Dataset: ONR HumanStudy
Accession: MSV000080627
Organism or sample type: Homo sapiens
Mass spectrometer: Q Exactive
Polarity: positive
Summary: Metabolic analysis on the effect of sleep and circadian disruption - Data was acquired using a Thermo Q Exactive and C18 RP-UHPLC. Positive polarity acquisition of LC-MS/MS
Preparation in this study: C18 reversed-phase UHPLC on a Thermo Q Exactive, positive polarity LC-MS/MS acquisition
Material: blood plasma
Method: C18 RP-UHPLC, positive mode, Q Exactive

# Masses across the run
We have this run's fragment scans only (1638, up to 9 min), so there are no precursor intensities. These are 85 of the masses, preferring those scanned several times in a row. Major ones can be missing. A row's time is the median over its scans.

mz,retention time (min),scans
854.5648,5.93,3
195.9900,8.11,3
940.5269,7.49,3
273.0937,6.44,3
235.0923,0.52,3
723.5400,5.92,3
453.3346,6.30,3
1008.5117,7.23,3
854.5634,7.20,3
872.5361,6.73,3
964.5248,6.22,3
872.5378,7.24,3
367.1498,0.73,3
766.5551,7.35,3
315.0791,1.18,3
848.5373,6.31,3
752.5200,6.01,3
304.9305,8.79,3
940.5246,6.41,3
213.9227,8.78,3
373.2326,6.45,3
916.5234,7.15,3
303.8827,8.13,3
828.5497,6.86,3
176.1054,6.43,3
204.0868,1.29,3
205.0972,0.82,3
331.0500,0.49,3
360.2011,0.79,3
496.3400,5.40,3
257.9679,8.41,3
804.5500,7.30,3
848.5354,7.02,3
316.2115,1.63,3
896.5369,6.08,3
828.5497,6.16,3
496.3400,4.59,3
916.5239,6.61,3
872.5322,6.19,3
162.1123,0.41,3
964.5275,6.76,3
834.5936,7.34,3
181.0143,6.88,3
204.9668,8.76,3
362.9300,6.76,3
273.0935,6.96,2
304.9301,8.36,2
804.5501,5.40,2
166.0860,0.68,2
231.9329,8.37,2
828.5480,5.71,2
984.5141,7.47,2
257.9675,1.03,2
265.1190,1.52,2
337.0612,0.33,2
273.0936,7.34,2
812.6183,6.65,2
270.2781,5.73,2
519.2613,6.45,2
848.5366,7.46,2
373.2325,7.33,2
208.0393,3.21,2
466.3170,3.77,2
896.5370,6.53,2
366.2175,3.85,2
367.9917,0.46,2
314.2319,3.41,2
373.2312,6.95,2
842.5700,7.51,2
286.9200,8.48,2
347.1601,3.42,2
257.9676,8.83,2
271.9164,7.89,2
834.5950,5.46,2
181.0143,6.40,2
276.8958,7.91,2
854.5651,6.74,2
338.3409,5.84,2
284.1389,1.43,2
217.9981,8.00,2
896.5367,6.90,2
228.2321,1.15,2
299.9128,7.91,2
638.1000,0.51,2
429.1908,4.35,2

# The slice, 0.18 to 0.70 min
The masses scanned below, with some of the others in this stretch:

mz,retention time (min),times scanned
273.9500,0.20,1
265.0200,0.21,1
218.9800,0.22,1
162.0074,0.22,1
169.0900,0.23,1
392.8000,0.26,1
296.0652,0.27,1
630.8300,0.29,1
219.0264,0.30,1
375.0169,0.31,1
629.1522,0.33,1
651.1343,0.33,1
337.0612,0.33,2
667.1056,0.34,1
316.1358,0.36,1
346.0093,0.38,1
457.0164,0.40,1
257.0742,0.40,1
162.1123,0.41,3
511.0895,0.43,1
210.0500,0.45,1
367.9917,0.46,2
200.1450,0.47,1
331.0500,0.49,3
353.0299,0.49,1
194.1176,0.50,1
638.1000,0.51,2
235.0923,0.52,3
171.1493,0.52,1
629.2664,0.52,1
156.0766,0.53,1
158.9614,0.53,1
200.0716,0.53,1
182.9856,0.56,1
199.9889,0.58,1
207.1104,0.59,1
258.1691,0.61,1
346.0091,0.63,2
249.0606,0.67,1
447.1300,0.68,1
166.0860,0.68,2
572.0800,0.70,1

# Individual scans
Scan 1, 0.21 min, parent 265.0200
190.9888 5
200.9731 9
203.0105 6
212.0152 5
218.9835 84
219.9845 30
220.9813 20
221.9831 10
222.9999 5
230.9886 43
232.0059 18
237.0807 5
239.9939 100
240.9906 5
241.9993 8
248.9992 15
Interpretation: Reads as metal adduct ion.

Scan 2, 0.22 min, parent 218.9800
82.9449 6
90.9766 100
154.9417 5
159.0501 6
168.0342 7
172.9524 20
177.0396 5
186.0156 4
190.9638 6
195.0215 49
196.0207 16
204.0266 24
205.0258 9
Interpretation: Reads as inorganic or metal-containing ion. This scan alone may not settle the call.

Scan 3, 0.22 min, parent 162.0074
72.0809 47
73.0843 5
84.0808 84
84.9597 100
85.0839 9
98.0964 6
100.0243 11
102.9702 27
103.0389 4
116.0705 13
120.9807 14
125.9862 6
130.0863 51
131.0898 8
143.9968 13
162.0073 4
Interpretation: Probably not a sample metabolite as such: calcium adduct ion, CaC3H8NO4+.

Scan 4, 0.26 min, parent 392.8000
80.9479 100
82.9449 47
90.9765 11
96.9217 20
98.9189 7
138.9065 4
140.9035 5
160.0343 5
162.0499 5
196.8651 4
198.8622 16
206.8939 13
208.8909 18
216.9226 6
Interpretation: Reads as inorganic or metal-containing ion.

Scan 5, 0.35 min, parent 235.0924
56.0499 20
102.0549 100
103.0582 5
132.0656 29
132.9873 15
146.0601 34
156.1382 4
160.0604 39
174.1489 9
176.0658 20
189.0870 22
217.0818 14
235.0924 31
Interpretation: Tentatively Ethylenediaminetriacetic acid, O=C(O)CNCCN(CC(=O)O)CC(=O)O (C8H14N2O6, [M+H]+). Class: Carboxylic acids and derivatives.
Candidates for C8H14N2O6 [M+H]+, with the chance of each: Ethylenediaminetriacetic acid, O=C(O)CNCCN(CC(=O)O)CC(=O)O, p=68%; something else, p=32%

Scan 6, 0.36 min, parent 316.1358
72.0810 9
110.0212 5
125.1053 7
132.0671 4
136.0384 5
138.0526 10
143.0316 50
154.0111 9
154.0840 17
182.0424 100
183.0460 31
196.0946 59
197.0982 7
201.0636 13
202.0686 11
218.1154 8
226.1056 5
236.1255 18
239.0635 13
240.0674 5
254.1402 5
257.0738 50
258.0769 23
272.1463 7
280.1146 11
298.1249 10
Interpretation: [M+Na]+ of C12H23NO7; a weak lead is CC(C)CC(NC(C=O)C(O)C(O)C(O)CO)C(=O)O or something close to it.
Candidates for C12H23NO7 [M+Na]+, with the chance of each: CC(C)CC(NC(C=O)C(O)C(O)C(O)CO)C(=O)O, p=33%; CCC(C)C(NC(C=O)C(O)C(O)C(O)CO)C(=O)O (in silico), p=7%; something else, p=60%

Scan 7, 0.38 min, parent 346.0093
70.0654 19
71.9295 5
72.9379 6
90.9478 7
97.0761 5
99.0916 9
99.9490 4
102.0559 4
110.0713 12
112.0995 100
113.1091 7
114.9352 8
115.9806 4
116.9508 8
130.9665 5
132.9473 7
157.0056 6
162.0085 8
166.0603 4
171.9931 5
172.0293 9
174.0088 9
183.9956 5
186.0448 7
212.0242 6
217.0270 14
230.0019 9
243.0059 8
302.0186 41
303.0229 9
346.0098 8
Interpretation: Precursor loses CO2 to 302.0186. By mass alone: 99.0916 C5H11N2+, 97.0761 C5H9N2+, 70.0654 C4H8N+.

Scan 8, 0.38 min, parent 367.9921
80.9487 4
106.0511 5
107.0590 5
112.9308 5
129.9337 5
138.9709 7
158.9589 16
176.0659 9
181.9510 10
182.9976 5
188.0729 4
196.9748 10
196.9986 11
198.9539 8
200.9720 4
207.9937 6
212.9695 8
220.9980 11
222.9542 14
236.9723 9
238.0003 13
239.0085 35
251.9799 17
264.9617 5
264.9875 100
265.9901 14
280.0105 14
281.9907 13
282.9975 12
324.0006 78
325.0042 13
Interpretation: Reads as metal adduct ion.

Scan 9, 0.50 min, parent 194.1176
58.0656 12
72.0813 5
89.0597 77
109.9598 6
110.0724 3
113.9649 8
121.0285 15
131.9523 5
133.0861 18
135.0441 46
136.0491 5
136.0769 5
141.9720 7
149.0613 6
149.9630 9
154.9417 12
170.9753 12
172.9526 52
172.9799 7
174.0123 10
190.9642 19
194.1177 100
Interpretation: Fragment formulas: 135.0441 C8H7O2+, 121.0285 C7H5O2+, 72.0813 C4H10N+, 58.0656 C3H8N+. Likely formula C11H15NO2 ([M+H]+, ion C11H16NO2+).

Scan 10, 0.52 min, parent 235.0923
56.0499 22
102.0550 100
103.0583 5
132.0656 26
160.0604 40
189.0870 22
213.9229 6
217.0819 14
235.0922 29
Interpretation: [M+H]+ of C8H14N2O6, probably Ethylenediaminetriacetic acid, O=C(O)CNCCN(CC(=O)O)CC(=O)O. Class: Carboxylic acids and derivatives.
Candidates for C8H14N2O6 [M+H]+, with the chance of each: Ethylenediaminetriacetic acid, O=C(O)CNCCN(CC(=O)O)CC(=O)O, p=71%; something else, p=29%

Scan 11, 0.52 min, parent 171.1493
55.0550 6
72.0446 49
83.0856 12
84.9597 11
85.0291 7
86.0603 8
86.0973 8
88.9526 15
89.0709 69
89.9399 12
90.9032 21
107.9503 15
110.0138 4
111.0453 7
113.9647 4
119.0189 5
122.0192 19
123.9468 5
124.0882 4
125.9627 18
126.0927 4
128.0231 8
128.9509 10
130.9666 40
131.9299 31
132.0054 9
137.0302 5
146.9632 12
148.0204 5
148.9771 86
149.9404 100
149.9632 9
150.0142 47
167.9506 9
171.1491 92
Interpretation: Ion formula C9H19N2O+; adduct and structure open. This scan alone may not settle the call. Some main peaks are unassigned, so the spectrum may be mixed.

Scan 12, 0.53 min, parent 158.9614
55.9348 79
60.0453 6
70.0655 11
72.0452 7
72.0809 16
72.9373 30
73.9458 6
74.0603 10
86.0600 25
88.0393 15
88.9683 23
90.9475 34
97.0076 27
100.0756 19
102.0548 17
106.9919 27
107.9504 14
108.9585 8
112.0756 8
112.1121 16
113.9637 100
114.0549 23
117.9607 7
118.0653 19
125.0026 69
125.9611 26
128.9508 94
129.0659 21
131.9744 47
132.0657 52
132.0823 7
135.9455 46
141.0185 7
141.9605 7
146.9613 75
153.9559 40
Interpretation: Reads as salt cluster ion. This scan alone may not settle the call.

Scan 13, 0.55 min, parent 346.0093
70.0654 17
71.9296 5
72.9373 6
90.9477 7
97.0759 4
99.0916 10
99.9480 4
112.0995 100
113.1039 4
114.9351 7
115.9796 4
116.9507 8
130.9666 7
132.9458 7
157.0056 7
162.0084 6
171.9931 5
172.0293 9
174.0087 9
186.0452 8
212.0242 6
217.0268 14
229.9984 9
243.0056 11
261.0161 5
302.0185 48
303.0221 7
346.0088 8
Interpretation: Precursor loses CO2 to 302.0185. By mass alone: 99.0916 C5H11N2+, 70.0654 C4H8N+.

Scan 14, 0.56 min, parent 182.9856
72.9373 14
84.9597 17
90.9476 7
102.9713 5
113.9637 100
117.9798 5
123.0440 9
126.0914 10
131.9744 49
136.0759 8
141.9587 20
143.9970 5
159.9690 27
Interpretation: Reads as inorganic or metal-containing ion.

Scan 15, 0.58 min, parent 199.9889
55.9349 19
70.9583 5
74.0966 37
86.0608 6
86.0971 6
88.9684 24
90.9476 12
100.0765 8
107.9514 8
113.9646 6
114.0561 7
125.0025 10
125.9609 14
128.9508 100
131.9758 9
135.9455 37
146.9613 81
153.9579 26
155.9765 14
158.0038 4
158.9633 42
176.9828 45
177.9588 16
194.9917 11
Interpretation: Reads as inorganic or metal-containing ion.

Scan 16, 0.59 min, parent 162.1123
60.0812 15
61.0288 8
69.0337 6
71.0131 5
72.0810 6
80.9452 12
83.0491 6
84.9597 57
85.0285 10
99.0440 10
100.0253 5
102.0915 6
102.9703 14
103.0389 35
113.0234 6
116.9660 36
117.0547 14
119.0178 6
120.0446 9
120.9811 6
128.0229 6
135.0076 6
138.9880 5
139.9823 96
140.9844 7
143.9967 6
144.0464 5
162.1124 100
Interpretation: Assigned product ions: 103.0389 C4H7O3+, 60.0812 C3H10N+. Ion formula C7H16NO3+; adduct and structure open. Some main peaks are unassigned, so the spectrum may be mixed.

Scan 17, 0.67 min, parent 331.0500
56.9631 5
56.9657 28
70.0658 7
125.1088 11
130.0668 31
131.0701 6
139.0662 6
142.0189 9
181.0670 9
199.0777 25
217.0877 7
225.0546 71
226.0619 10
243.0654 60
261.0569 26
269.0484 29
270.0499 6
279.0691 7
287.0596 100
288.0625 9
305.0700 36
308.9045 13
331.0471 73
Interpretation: Probably not a sample metabolite as such: calcium adduct ion, CaC15H15O6+. This scan alone may not settle the call.

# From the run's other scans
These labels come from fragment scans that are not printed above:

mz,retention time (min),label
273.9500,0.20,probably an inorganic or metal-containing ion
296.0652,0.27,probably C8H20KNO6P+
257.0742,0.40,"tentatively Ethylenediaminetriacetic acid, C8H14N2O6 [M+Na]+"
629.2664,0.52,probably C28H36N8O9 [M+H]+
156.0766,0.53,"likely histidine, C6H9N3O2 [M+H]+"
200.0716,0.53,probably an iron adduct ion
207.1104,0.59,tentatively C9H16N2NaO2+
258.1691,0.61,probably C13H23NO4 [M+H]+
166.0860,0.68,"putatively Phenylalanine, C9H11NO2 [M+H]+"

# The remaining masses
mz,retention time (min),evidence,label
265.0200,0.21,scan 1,probably a metal adduct ion
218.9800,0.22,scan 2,probably an inorganic or metal-containing ion
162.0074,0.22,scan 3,probably a calcium adduct ion
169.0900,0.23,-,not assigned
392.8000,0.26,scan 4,probably an inorganic or metal-containing ion
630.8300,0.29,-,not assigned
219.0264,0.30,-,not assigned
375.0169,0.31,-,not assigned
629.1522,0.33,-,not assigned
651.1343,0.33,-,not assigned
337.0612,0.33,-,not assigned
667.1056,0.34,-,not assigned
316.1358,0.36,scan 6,"tentatively CC(C)CC(NC(C=O)C(O)C(O)C(O)CO)C(=O)O or an isomer, C12H23NO7 [M+Na]+"
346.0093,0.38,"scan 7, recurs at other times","not assigned (perhaps background, or a peak's tail)"
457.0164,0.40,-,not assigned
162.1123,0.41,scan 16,probably C7H16NO3+ (the spectrum may be mixed)
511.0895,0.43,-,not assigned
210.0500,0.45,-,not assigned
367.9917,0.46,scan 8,probably a metal adduct ion
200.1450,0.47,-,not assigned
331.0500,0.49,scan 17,probably a calcium adduct ion
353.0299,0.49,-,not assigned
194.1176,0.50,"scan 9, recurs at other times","probably C11H15NO2 [M+H]+ (perhaps background, or a peak's tail)"
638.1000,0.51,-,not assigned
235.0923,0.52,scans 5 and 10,"likely Ethylenediaminetriacetic acid, C8H14N2O6 [M+H]+"
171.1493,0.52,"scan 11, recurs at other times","probably C9H19N2O+ (the spectrum may be mixed) (perhaps background, or a peak's tail)"
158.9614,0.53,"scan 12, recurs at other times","probably a salt cluster ion (perhaps background, or a peak's tail)"
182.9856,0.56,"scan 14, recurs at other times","probably an inorganic or metal-containing ion (perhaps background, or a peak's tail)"
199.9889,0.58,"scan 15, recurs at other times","probably an inorganic or metal-containing ion (perhaps background, or a peak's tail)"
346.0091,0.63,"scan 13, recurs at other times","not assigned (perhaps background, or a peak's tail)"
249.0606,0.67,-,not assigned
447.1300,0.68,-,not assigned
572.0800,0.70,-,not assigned